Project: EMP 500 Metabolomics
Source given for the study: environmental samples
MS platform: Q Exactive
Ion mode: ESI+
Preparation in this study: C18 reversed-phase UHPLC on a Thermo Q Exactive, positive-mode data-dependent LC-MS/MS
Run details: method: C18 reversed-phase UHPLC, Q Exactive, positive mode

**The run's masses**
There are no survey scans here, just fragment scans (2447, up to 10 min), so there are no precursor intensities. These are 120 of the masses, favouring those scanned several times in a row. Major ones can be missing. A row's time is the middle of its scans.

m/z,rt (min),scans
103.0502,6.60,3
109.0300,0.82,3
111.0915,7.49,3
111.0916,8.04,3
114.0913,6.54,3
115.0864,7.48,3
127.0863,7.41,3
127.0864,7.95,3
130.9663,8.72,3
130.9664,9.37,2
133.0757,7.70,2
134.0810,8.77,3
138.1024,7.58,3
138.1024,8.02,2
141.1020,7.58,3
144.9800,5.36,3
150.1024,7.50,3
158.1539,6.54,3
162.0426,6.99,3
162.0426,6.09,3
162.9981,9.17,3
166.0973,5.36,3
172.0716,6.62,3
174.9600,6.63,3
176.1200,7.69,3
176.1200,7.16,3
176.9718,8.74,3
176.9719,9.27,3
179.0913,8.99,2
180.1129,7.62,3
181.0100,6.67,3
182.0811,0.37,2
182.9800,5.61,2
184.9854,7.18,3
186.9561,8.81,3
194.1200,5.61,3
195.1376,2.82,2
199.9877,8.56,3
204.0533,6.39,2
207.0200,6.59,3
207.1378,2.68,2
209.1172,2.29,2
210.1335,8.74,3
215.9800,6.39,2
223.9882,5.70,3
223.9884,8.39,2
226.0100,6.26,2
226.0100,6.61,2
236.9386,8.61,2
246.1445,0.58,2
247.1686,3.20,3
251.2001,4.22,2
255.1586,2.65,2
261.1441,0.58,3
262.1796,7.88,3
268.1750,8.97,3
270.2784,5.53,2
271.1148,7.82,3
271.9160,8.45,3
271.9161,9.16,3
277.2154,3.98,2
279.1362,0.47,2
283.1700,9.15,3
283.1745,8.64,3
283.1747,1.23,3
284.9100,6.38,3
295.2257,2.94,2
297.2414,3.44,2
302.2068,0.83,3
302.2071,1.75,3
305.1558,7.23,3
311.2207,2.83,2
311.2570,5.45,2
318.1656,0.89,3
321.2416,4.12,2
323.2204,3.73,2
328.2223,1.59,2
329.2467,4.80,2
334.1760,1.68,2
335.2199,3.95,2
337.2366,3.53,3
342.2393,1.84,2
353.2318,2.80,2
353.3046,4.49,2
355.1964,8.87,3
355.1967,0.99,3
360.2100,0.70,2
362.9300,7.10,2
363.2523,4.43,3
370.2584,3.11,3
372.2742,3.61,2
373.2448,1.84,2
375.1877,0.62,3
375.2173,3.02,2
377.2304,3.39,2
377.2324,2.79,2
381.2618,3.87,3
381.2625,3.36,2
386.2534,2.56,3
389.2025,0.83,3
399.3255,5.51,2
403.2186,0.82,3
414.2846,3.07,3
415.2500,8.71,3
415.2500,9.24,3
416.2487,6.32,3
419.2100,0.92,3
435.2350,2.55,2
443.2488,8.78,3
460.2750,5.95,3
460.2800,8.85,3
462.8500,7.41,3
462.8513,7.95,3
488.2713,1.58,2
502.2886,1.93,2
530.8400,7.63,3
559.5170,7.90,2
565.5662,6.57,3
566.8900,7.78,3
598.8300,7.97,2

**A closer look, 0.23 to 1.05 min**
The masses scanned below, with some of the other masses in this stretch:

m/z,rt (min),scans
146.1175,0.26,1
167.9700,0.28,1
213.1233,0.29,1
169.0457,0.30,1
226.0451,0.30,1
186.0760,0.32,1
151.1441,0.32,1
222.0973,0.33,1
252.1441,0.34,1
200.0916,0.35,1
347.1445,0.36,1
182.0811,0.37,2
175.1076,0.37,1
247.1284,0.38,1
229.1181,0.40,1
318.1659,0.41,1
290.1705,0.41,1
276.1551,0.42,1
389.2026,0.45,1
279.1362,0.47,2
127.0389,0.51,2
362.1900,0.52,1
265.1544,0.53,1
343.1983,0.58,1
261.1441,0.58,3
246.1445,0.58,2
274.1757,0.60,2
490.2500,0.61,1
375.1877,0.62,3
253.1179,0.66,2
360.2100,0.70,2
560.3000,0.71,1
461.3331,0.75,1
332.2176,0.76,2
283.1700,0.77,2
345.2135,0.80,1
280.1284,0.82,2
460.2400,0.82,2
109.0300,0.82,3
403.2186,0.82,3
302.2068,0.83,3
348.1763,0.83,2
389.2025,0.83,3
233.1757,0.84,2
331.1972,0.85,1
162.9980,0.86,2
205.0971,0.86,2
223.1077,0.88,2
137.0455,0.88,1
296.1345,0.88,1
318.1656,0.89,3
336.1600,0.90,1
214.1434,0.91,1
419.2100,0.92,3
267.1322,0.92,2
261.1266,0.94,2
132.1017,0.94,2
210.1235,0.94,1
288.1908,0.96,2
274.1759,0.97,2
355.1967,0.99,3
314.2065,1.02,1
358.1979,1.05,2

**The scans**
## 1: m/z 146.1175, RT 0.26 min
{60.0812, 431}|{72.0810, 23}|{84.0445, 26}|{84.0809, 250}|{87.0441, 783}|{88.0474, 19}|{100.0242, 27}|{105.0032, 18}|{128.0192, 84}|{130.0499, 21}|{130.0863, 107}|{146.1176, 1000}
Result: Composition C7H16NO2+; not identified further. Confidence 1.00.
Peak formulas, by exact mass: 60.0812: C3H10N+ loss of C4H6O2 | 84.0809: C5H10N+ loss of C2H6O2 | 87.0441: C4H7O2+ loss of C3H9N | 130.0863: C6H12NO2+ loss of CH4 | 146.1176: precursor

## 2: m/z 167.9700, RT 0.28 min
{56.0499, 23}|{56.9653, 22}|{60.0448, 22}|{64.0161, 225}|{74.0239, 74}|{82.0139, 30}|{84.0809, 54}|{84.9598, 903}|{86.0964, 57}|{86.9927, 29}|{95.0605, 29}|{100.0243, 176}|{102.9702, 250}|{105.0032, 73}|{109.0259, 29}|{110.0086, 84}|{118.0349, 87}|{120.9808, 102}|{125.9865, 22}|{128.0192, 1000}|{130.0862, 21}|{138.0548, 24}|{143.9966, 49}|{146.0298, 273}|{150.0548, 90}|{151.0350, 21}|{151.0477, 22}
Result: No confident match or formula.

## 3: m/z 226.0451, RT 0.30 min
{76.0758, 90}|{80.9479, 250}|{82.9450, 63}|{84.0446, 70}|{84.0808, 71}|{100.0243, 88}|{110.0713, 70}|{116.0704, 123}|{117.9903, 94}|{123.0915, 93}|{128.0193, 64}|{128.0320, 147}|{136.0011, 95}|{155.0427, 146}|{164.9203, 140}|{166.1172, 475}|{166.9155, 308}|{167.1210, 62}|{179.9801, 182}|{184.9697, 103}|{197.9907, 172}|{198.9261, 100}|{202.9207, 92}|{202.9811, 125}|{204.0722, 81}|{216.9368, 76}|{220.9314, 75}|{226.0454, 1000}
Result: Low-mass fragments fit 84.0446 C4H6NO+.

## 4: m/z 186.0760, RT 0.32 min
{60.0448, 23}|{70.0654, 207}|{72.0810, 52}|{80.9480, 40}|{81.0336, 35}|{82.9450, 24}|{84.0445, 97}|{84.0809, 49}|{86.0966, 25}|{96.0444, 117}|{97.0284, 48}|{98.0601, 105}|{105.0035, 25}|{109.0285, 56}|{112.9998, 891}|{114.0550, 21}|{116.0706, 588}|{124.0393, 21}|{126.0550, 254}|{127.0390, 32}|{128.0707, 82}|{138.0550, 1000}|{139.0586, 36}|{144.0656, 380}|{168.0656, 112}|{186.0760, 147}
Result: Composition C8H12NO4+; not identified further. May be an in-source fragment. Confidence 1.00.
Peak formulas, by exact mass: 70.0654: C4H8N+ | 72.0810: C4H10N+ | 84.0445: C4H6NO+ | 84.0809: C5H10N+ | 96.0444: C5H6NO+ loss of C3H6O3 | 97.0284: C5H5O2+ loss of C3H7NO2 | 98.0601: C5H8NO+ loss of C3H4O3 | 109.0285: C6H5O2+ loss of C2H7NO2 | 116.0706: C5H10NO2+ loss of C3H2O2 | 126.0550: C6H8NO2+ loss of C2H4O2 | 128.0707: C6H10NO2+ loss of C2H2O2 | 138.0550: C7H8NO2+ loss of CH4O2 | 144.0656: C6H10NO3+ loss of C2H2O | 168.0656: C8H10NO3+ loss of H2O | 186.0760: precursor

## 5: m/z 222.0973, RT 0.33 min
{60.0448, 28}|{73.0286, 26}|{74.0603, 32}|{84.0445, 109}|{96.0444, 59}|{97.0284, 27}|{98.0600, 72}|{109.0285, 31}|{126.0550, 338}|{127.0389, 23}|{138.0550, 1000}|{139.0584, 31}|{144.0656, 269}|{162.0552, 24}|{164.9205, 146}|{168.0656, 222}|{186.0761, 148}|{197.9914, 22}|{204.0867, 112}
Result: Neutral formula C8H15NO6 ([M+H]+); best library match N-acetylglucosamine, SMILES CC(=O)NC1C(O)OC(CO)C(O)C1O. Could also be N-Acetyl-D-Mannosamine (CC(O)=NC(C=O)C(O)C(O)C(O)CO).
Peak formulas, by exact mass: 60.0448: C2H6NO+ | 84.0445: C4H6NO+ | 96.0444: C5H6NO+ | 97.0284: C5H5O2+ | 98.0600: C5H8NO+ | 109.0285: C6H5O2+ | 126.0550: C6H8NO2+ | 127.0389: C6H7O3+ | 138.0550: C7H8NO2+ | 144.0656: C6H10NO3+ loss of C2H6O3 | 168.0656: C8H10NO3+ loss of 3 H2O | 186.0761: C8H12NO4+ loss of 2 H2O | 204.0867: C8H14NO5+ loss of H2O

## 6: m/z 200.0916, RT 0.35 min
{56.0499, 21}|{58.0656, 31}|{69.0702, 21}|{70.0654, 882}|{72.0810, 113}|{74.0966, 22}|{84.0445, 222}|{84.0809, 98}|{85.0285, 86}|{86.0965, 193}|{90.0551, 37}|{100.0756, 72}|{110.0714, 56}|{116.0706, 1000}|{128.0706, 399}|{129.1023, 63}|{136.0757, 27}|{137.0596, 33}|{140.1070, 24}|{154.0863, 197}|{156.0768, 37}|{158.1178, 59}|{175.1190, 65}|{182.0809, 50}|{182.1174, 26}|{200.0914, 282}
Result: Composition C9H14NO4+; not identified further. Confidence 1.00. Class: Carboxylic acids and derivatives.
Peak formulas, by exact mass: 70.0654: C4H8N+ | 72.0810: C4H10N+ | 84.0445: C4H6NO+ | 84.0809: C5H10N+ | 85.0285: C4H5O2+ | 86.0965: C5H12N+ | 100.0756: C5H10NO+ | 116.0706: C5H10NO2+ loss of C4H4O2 | 128.0706: C6H10NO2+ loss of C3H4O2 | 154.0863: C8H12NO2+ loss of CH2O2 | 182.0809: C9H12NO3+ loss of H2O | 200.0914: precursor

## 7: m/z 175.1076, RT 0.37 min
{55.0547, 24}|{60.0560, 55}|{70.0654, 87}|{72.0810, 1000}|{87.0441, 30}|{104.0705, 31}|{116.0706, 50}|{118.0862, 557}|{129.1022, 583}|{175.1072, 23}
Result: Gly-Val, C7H14N2O3, [M+H]+, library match (level 2). SMILES CC(C)C(NC(=O)CN)C(=O)O.
Peak formulas, by exact mass: 55.0547: C4H7+ | 70.0654: C4H8N+ | 72.0810: C4H10N+ valine immonium | 87.0441: C4H7O2+ loss of C3H8N2O | 104.0705: C4H10NO2+ loss of C3H5NO | 116.0706: C5H10NO2+ (*NC(C(=O)O)C(C)C) | 118.0862: C5H12NO2+ (*NC(C(=O)O)C(C)C) | 129.1022: C6H13N2O+ loss of CH2O2 | 175.1072: precursor

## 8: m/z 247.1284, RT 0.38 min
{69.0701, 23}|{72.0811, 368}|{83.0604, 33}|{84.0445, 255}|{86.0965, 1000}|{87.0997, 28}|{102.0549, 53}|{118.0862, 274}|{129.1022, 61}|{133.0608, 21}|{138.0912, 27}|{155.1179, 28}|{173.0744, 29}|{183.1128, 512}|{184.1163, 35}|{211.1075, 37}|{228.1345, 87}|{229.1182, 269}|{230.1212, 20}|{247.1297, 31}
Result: C10H19N2O5+; most likely C10H18N2O5 as [M+H]+. No structure assigned. Confidence 0.98. Class: Carboxylic acids and derivatives.
Possible structures for C10H18N2O5 [M+H]+ (probability): Ile-Asp, CCC(C)C(N)C(=O)NC(CC(=O)O)C(=O)O, p=0.14 | Leu-Asp, CC(C)CC(N)C(=O)NC(CC(=O)O)C(=O)O, p=0.12 | Asp-Ile, CCC(C)C(NC(=O)C(N)CC(=O)O)C(=O)O, p=0.03 | not listed, p=0.71
Peak formulas, by exact mass: 72.0811: C4H10N+ | 84.0445: C4H6NO+ | 86.0965: C5H12N+ | 102.0549: C4H8NO2+ | 118.0862: C5H12NO2+ | 129.1022: C6H13N2O+ | 183.1128: C9H15N2O2+ loss of CH2O2 + H2O | 229.1182: C10H17N2O4+ loss of H2O | 247.1297: precursor

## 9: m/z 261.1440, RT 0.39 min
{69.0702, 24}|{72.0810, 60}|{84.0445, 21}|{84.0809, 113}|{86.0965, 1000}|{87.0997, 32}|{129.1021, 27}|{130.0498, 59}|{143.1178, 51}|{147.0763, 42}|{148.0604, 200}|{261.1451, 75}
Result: Putatively Leu-Glu (C11H20N2O5, [M+H]+): CC(C)CC(N)C(=O)NC(CCC(=O)O)C(=O)O A positional isomer or stereoisomer could give the same spectrum. Belongs to Organic acids and derivatives / Carboxylic acids and derivatives.
Peak formulas, by exact mass: 69.0702: C5H9+ | 72.0810: C4H10N+ | 84.0445: C4H6NO+ | 84.0809: C5H10N+ | 86.0965: C5H12N+ | 129.1021: C6H13N2O+ | 130.0498: C5H8NO3+ | 143.1178: C7H15N2O+ | 147.0763: C5H11N2O3+ | 148.0604: C5H10NO4+ | 261.1451: precursor

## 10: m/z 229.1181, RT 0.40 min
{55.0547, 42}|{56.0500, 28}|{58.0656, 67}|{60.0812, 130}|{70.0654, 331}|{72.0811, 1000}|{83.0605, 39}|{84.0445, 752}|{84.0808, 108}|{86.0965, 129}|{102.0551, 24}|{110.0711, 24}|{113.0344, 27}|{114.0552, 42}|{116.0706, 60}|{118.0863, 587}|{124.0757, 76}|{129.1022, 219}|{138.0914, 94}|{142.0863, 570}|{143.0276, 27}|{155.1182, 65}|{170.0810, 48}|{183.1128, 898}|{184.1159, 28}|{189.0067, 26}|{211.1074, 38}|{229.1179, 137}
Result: Comes out with scan 8, and together they fit one molecule, C10H18N2O5, as [M+H]+ there and [M+H-H2O]+ here. That would make the ion C10H17N2O4+.
Peak formulas, by exact mass: 55.0547: C4H7+ | 58.0656: C3H8N+ | 60.0812: C3H10N+ | 70.0654: C4H8N+ | 72.0811: C4H10N+ | 84.0445: C4H6NO+ | 84.0808: C5H10N+ | 86.0965: C5H12N+ | 114.0552: C5H8NO2+ | 116.0706: C5H10NO2+ | 118.0863: C5H12NO2+ | 124.0757: C7H10NO+ | 129.1022: C6H13N2O+ | 138.0914: C8H12NO+ loss of C2H5NO3 | 142.0863: C7H12NO2+ loss of C3H5NO2 | 155.1182: C8H15N2O+ loss of C2H2O3 | 170.0810: C8H12NO3+ loss of C2H5NO | 183.1128: C9H15N2O2+ loss of CH2O2 | 229.1179: precursor

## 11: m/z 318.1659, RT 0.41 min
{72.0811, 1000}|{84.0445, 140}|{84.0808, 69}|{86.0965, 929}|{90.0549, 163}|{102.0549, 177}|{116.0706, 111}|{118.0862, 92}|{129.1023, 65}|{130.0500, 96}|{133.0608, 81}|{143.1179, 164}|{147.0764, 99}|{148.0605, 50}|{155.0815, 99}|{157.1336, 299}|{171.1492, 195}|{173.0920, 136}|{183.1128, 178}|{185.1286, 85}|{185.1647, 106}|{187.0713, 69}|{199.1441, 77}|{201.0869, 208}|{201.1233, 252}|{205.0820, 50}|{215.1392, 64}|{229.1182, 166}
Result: C13H24N3O6+; most likely C13H23N3O6 as [M+H]+. No structure assigned. Confidence 0.98.
Peak formulas, by exact mass: 72.0811: C4H10N+ | 84.0445: C4H6NO+ | 84.0808: C5H10N+ | 86.0965: C5H12N+ | 90.0549: C3H8NO2+ | 102.0549: C4H8NO2+ | 116.0706: C5H10NO2+ | 118.0862: C5H12NO2+ | 129.1023: C6H13N2O+ | 130.0500: C5H8NO3+ | 133.0608: C4H9N2O3+ | 143.1179: C7H15N2O+ | 147.0764: C5H11N2O3+ | 148.0605: C5H10NO4+ | 155.0815: C7H11N2O2+ | 157.1336: C8H17N2O+ | 171.1492: C9H19N2O+ | 173.0920: C7H13N2O3+ | 183.1128: C9H15N2O2+ | 185.1286: C9H17N2O2+ | 185.1647: C10H21N2O+ | 187.0713: C7H11N2O4+ | 199.1441: C10H19N2O2+ | 201.0869: C8H13N2O4+ | 201.1233: C9H17N2O3+ | 205.0820: C7H13N2O5+ | 215.1392: C10H19N2O3+ | 229.1182: C10H17N2O4+ loss of C3H7NO2

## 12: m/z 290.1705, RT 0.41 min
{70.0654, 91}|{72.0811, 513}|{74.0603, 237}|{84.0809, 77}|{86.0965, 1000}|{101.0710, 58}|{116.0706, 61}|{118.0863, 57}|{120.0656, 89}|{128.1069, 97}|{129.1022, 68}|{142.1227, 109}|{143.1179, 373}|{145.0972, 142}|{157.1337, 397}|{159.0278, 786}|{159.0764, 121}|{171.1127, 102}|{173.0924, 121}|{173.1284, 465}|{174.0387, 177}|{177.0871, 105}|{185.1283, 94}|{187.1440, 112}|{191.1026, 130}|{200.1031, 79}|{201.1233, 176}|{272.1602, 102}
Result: C12H24N3O5+; most likely C12H23N3O5 as [M+H]+. No structure assigned. Confidence 0.98.
Possible structures for C12H23N3O5 [M+H]+ (probability): Leu-Ala-Ser, CC(C)CC(N)C(=O)NC(C)C(=O)NC(CO)C(=O)O, p=0.15 | not listed, p=0.85
Peak formulas, by exact mass: 70.0654: C4H8N+ | 72.0811: C4H10N+ | 74.0603: C3H8NO+ | 84.0809: C5H10N+ | 86.0965: C5H12N+ | 101.0710: C4H9N2O+ | 116.0706: C5H10NO2+ | 118.0863: C5H12NO2+ | 120.0656: C4H10NO3+ | 128.1069: C7H14NO+ | 129.1022: C6H13N2O+ | 142.1227: C8H16NO+ | 143.1179: C7H15N2O+ | 145.0972: C6H13N2O2+ | 157.1337: C8H17N2O+ | 159.0278: C6H7O5+ | 159.0764: C6H11N2O3+ | 171.1127: C8H15N2O2+ | 173.0924: C7H13N2O3+ | 173.1284: C8H17N2O2+ | 174.0387: C6H8NO5+ | 177.0871: C6H13N2O4+ | 185.1283: C9H17N2O2+ | 187.1440: C9H19N2O2+ | 191.1026: C7H15N2O4+ loss of C5H9NO | 200.1031: C8H14N3O3+ loss of C4H10O2 | 201.1233: C9H17N2O3+ loss of C3H7NO2 | 272.1602: C12H22N3O4+ loss of H2O

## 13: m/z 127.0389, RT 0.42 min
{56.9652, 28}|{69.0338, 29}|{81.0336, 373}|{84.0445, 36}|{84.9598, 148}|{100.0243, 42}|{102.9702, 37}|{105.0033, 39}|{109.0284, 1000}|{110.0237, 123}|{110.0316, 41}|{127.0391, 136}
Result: Composition C6H7O3+; not identified further. Confidence 1.00.
Peak formulas, by exact mass: 81.0336: C5H5O+ loss of CH2O2 | 109.0284: C6H5O2+ loss of H2O | 127.0391: precursor

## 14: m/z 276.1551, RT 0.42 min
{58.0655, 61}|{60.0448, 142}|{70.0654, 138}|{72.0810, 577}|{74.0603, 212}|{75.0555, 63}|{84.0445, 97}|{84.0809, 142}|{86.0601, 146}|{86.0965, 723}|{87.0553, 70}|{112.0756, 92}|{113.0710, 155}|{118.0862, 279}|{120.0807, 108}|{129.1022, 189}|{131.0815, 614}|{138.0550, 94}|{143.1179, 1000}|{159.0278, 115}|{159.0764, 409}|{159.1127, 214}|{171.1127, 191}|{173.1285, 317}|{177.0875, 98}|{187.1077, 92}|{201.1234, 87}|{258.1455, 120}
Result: C11H22N3O5+; most likely C11H21N3O5 as [M+H]+. No structure assigned. Confidence 0.97. Class: Polypeptides.
Possible structures for C11H21N3O5 [M+H]+ (probability): Gly-Leu-Ser, CC(C)CC(NC(=O)CN)C(=O)NC(CO)C(=O)O, p=0.15 | not listed, p=0.85
Peak formulas, by exact mass: 58.0655: C3H8N+ | 60.0448: C2H6NO+ | 70.0654: C4H8N+ | 72.0810: C4H10N+ | 74.0603: C3H8NO+ | 75.0555: C2H7N2O+ | 84.0445: C4H6NO+ | 84.0809: C5H10N+ | 86.0601: C4H8NO+ | 86.0965: C5H12N+ | 87.0553: C3H7N2O+ | 112.0756: C6H10NO+ | 113.0710: C5H9N2O+ | 118.0862: C5H12NO2+ | 120.0807: C8H10N+ | 129.1022: C6H13N2O+ | 131.0815: C5H11N2O2+ | 138.0550: C7H8NO2+ | 143.1179: C7H15N2O+ | 159.0278: C6H7O5+ | 159.0764: C6H11N2O3+ | 159.1127: C7H15N2O2+ | 171.1127: C8H15N2O2+ | 173.1285: C8H17N2O2+ | 177.0875: C6H13N2O4+ loss of C5H9NO | 187.1077: C8H15N2O3+ loss of C3H7NO2 | 201.1234: C9H17N2O3+ loss of C2H5NO2 | 258.1455: C11H20N3O4+ loss of H2O

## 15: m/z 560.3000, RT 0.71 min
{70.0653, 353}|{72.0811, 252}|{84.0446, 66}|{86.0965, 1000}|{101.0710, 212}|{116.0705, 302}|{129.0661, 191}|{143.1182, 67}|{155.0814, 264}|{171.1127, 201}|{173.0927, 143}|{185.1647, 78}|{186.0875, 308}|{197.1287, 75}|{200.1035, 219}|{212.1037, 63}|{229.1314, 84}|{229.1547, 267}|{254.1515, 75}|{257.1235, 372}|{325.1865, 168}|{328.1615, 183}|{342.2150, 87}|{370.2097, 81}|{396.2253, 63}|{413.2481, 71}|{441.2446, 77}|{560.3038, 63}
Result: Low-mass fragments fit 143.1182 C7H15N2O+, 116.0705 C5H10NO2+, 101.0710 C4H9N2O+, 86.0965 C5H12N+, 84.0446 C4H6NO+, 72.0811 C4H10N+, 70.0653 C4H8N+.

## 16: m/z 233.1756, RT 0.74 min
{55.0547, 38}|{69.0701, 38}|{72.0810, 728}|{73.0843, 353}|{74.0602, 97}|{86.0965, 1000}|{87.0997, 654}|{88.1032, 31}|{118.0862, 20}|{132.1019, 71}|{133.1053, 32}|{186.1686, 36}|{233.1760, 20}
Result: Low-mass fragments fit 86.0965 C5H12N+, 72.0810 C4H10N+.

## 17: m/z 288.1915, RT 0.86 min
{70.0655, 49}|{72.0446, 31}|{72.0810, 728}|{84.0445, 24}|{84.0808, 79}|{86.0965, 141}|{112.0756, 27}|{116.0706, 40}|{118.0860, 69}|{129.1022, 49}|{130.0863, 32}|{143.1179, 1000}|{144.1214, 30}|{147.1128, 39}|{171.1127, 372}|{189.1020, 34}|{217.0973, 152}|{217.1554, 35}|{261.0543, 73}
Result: C13H26N3O4+; most likely C13H25N3O4 as [M+H]+. No structure assigned. Confidence 0.96.
Possible structures for C13H25N3O4 [M+H]+ (probability): Ala-Val-Val, CC(N)C(=O)NC(C(=O)NC(C(=O)O)C(C)C)C(C)C, p=0.35 | Val-Ala-Val, CC(NC(=O)C(N)C(C)C)C(=O)NC(C(=O)O)C(C)C, p=0.04 | not listed, p=0.61
Peak formulas, by exact mass: 70.0655: C4H8N+ | 72.0810: C4H10N+ | 84.0808: C5H10N+ | 86.0965: C5H12N+ | 116.0706: C5H10NO2+ | 118.0860: C5H12NO2+ | 129.1022: C6H13N2O+ | 143.1179: C7H15N2O+ | 171.1127: C8H15N2O2+

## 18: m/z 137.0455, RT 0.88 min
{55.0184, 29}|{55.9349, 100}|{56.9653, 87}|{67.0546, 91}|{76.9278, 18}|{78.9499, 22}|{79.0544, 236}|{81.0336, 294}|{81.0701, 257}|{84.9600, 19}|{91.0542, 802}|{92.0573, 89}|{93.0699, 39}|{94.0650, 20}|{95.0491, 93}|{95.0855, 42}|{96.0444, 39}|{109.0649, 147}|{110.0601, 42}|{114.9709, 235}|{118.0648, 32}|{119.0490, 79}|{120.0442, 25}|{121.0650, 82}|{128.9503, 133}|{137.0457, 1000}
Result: Tentative composition C5H5N4O+. This spectrum alone may not be enough to confirm it.

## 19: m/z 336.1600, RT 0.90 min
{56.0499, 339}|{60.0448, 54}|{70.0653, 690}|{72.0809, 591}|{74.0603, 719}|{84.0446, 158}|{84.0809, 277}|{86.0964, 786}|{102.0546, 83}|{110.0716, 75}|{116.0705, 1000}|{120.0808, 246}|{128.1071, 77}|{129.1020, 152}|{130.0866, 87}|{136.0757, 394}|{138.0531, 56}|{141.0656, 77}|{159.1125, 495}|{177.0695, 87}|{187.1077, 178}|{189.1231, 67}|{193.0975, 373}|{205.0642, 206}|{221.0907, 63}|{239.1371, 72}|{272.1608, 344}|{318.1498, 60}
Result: Tentative composition C13H26N3O5S+. This spectrum alone may not be enough to confirm it. Confidence 0.60.
Peak formulas, by exact mass: 56.0499: C3H6N+ | 60.0448: C2H6NO+ | 70.0653: C4H8N+ | 72.0809: C4H10N+ | 74.0603: C3H8NO+ | 84.0446: C4H6NO+ | 84.0809: C5H10N+ | 86.0964: C5H12N+ | 102.0546: C4H8NO2+ | 110.0716: C5H8N3+ | 116.0705: C5H10NO2+ | 120.0808: C8H10N+ | 128.1071: C7H14NO+ | 129.1020: C6H13N2O+ | 130.0866: C6H12NO2+ | 136.0757: C8H10NO+ | 141.0656: C6H9N2O2+ | 159.1125: C7H15N2O2+ | 177.0695: C6H13N2O2S+ | 187.1077: C8H15N2O3+ | 189.1231: C8H17N2O3+ | 193.0975: C10H13N2O2+ | 205.0642: C7H13N2O3S+ | 221.0907: C11H13N2O3+ | 272.1608: C12H22N3O4+ loss of CH4OS | 318.1498: C13H24N3O4S+ loss of H2O

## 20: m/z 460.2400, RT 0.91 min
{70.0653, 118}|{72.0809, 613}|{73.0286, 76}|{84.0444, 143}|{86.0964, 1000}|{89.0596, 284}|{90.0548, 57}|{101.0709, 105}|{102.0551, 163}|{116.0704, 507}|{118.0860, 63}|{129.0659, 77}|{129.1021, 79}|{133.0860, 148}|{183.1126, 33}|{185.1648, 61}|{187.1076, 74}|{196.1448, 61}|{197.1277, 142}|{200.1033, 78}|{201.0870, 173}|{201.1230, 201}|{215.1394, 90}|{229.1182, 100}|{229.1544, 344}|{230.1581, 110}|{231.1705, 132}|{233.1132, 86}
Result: Tentative composition C19H34N5O8+. A better scan would help confirm this. Confidence 0.76.
Peak formulas, by exact mass: 70.0653: C4H8N+ | 72.0809: C4H10N+ | 73.0286: C3H5O2+ | 84.0444: C4H6NO+ | 86.0964: C5H12N+ | 89.0596: C4H9O2+ | 90.0548: C3H8NO2+ | 101.0709: C4H9N2O+ | 102.0551: C4H8NO2+ | 116.0704: C5H10NO2+ | 118.0860: C5H12NO2+ | 129.0659: C5H9N2O2+ | 129.1021: C6H13N2O+ | 133.0860: C6H13O3+ | 185.1648: C10H21N2O+ | 187.1076: C8H15N2O3+ | 196.1448: C10H18N3O+ | 197.1277: C10H17N2O2+ | 200.1033: C8H14N3O3+ | 201.0870: C8H13N2O4+ | 201.1230: C9H17N2O3+ | 215.1394: C10H19N2O3+ | 229.1182: C10H17N2O4+ | 229.1544: C11H21N2O3+ | 231.1705: C11H23N2O3+ | 233.1132: C9H17N2O5+

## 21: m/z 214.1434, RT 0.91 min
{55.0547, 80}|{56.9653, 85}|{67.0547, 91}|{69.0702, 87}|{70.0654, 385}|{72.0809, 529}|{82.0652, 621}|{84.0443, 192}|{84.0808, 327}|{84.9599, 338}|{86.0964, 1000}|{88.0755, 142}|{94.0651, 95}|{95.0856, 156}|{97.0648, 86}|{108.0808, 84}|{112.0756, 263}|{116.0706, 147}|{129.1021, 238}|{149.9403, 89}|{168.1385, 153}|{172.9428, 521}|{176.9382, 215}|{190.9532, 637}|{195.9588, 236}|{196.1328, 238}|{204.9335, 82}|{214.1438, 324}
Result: Composition C11H20NO3+; not identified further. Confidence 0.99.
Peak formulas, by exact mass: 55.0547: C4H7+ | 67.0547: C5H7+ | 69.0702: C5H9+ | 70.0654: C4H8N+ | 72.0809: C4H10N+ | 82.0652: C5H8N+ | 84.0443: C4H6NO+ | 84.0808: C5H10N+ | 86.0964: C5H12N+ | 88.0755: C4H10NO+ | 94.0651: C6H8N+ | 95.0856: C7H11+ | 97.0648: C6H9O+ | 108.0808: C7H10N+ | 112.0756: C6H10NO+ | 116.0706: C5H10NO2+ loss of C6H10O | 168.1385: C10H18NO+ loss of CH2O2 | 196.1328: C11H18NO2+ loss of H2O | 214.1438: precursor

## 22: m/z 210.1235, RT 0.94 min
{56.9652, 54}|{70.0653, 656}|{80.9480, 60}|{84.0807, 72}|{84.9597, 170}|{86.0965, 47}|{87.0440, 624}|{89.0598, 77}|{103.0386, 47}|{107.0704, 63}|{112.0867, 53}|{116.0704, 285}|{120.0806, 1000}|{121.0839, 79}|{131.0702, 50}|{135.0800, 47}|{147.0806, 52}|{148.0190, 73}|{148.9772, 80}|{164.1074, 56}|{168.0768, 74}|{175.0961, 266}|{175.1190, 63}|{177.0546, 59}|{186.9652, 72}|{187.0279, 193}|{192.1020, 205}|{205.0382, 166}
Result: C10H16N3O2+; most likely C10H15N3O2 as [M+H]+. No structure assigned. Confidence 0.78.
Peak formulas, by exact mass: 70.0653: C4H8N+ | 84.0807: C5H10N+ | 86.0965: C5H12N+ | 87.0440: C4H7O2+ | 112.0867: C5H10N3+ loss of C5H6O2 | 116.0704: C5H10NO2+ loss of C5H6N2 | 120.0806: C8H10N+ loss of C2H6N2O2 | 135.0800: C9H11O+ loss of CH5N3O | 168.0768: C7H10N3O2+ loss of C3H6

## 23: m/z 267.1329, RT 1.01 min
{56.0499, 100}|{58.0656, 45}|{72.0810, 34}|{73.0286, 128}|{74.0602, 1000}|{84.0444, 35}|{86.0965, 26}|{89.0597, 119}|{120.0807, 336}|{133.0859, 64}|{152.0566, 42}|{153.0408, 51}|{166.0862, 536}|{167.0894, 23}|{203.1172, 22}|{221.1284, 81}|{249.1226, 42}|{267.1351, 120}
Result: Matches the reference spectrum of H-Thr-Phe-OH. Formula C13H18N2O4, ion [M+H]+, structure CC(O)C(N)C(=O)NC(Cc1ccccc1)C(=O)O. Compound class: Organic acids and derivatives > Carboxylic acids and derivatives.
Peak formulas, by exact mass: 56.0499: C3H6N+ | 58.0656: C3H8N+ | 72.0810: C4H10N+ | 73.0286: C3H5O2+ | 74.0602: C3H8NO+ | 84.0444: C4H6NO+ | 86.0965: C5H12N+ | 120.0807: C8H10N+ phenylalanine immonium | 166.0862: C9H12NO2+ (*NC(Cc1ccccc1)C(=O)O) | 203.1172: C12H15N2O+ loss of CH2O2 + H2O | 221.1284: C12H17N2O2+ loss of CH2O2 | 249.1226: C13H17N2O3+ loss of H2O | 267.1351: precursor

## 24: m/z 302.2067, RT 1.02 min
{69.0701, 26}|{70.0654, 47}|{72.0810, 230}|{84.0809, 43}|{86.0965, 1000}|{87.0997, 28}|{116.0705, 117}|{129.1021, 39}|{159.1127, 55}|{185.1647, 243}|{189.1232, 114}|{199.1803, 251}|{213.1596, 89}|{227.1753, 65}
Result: C14H28N3O4+; most likely C14H27N3O4 as [M+H]+. No structure assigned. Confidence 1.00.
Peak formulas, by exact mass: 70.0654: C4H8N+ | 72.0810: C4H10N+ | 84.0809: C5H10N+ | 86.0965: C5H12N+ | 116.0705: C5H10NO2+ | 159.1127: C7H15N2O2+ | 185.1647: C10H21N2O+ | 189.1232: C8H17N2O3+ | 199.1803: C11H23N2O+ | 213.1596: C11H21N2O2+ loss of C3H7NO2 | 227.1753: C12H23N2O2+ loss of C2H5NO2

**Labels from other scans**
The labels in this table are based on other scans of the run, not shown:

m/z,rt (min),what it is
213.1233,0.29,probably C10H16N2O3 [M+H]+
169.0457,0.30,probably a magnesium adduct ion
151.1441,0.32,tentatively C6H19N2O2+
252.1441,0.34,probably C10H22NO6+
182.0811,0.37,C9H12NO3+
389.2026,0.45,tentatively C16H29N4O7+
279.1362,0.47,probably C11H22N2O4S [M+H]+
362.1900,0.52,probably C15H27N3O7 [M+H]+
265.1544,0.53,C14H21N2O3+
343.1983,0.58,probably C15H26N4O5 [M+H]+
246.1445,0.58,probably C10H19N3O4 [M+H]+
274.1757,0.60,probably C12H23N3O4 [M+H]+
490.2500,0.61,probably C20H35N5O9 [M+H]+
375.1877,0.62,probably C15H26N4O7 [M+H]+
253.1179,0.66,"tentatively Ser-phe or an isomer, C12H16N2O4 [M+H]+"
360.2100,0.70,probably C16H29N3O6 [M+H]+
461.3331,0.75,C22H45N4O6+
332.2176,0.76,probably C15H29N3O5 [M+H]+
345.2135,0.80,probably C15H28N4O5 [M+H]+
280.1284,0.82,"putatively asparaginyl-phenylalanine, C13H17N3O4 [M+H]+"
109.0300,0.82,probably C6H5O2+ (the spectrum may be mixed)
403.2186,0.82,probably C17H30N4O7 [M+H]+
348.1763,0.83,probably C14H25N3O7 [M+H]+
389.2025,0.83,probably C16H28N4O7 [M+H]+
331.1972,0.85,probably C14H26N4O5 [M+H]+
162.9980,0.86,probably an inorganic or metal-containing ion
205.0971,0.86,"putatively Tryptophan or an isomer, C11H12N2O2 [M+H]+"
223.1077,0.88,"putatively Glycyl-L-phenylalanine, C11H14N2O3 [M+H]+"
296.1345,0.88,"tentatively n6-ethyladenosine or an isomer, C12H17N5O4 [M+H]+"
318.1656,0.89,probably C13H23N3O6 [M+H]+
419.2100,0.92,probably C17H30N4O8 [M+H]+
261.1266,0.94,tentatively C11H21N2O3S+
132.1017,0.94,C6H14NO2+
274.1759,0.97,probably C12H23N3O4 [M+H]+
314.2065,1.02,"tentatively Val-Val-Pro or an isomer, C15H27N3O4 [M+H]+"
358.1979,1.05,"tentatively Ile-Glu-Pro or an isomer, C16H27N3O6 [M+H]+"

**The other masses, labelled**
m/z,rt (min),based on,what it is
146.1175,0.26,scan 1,C7H16NO2+
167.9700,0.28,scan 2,unknown
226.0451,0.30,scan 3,unknown
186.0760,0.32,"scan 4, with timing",probably [M+H-2H2O]+ of the molecule that gives 222.0973 (putatively N-acetylglucosamine or an isomer)
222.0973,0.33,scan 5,"putatively N-acetylglucosamine or an isomer, C8H15NO6 [M+H]+"
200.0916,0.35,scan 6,C9H14NO4+
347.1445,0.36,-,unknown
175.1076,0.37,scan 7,"putatively Gly-Val, C7H14N2O3 [M+H]+"
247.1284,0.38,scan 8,probably C10H18N2O5 [M+H]+
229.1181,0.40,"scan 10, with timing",probably [M+H-H2O]+ of the molecule that gives 247.1284 (C10H18N2O5)
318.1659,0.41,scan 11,probably C13H23N3O6 [M+H]+
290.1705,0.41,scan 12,probably C12H23N3O5 [M+H]+
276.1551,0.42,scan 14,probably C11H21N3O5 [M+H]+
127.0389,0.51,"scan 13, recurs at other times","C6H7O3+ (perhaps background, or a peak's tail)"
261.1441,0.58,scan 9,"putatively Leu-Glu or an isomer, C11H20N2O5 [M+H]+"
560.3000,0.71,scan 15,unknown
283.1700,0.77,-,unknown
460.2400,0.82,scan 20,tentatively C19H34N5O8+
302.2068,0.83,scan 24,probably C14H27N3O4 [M+H]+
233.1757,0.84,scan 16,unknown
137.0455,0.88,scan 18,tentatively C5H5N4O+
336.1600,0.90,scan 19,tentatively C13H26N3O5S+
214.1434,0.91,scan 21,C11H20NO3+
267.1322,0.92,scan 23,"putatively H-Thr-Phe-OH, C13H18N2O4 [M+H]+"
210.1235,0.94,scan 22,probably C10H15N3O2 [M+H]+
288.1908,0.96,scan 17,probably C13H25N3O4 [M+H]+
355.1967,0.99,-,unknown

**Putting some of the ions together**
- At 0.33 min, 2 masses probably come from one molecule, putatively N-acetylglucosamine or an isomer (C8H15NO6): 222.0973 [M+H]+ and 186.0760 [M+H-2H2O]+.
- At 0.38 min, 2 masses probably come from one molecule, C10H18N2O5: 247.1284 [M+H]+ and 229.1181 [M+H-H2O]+.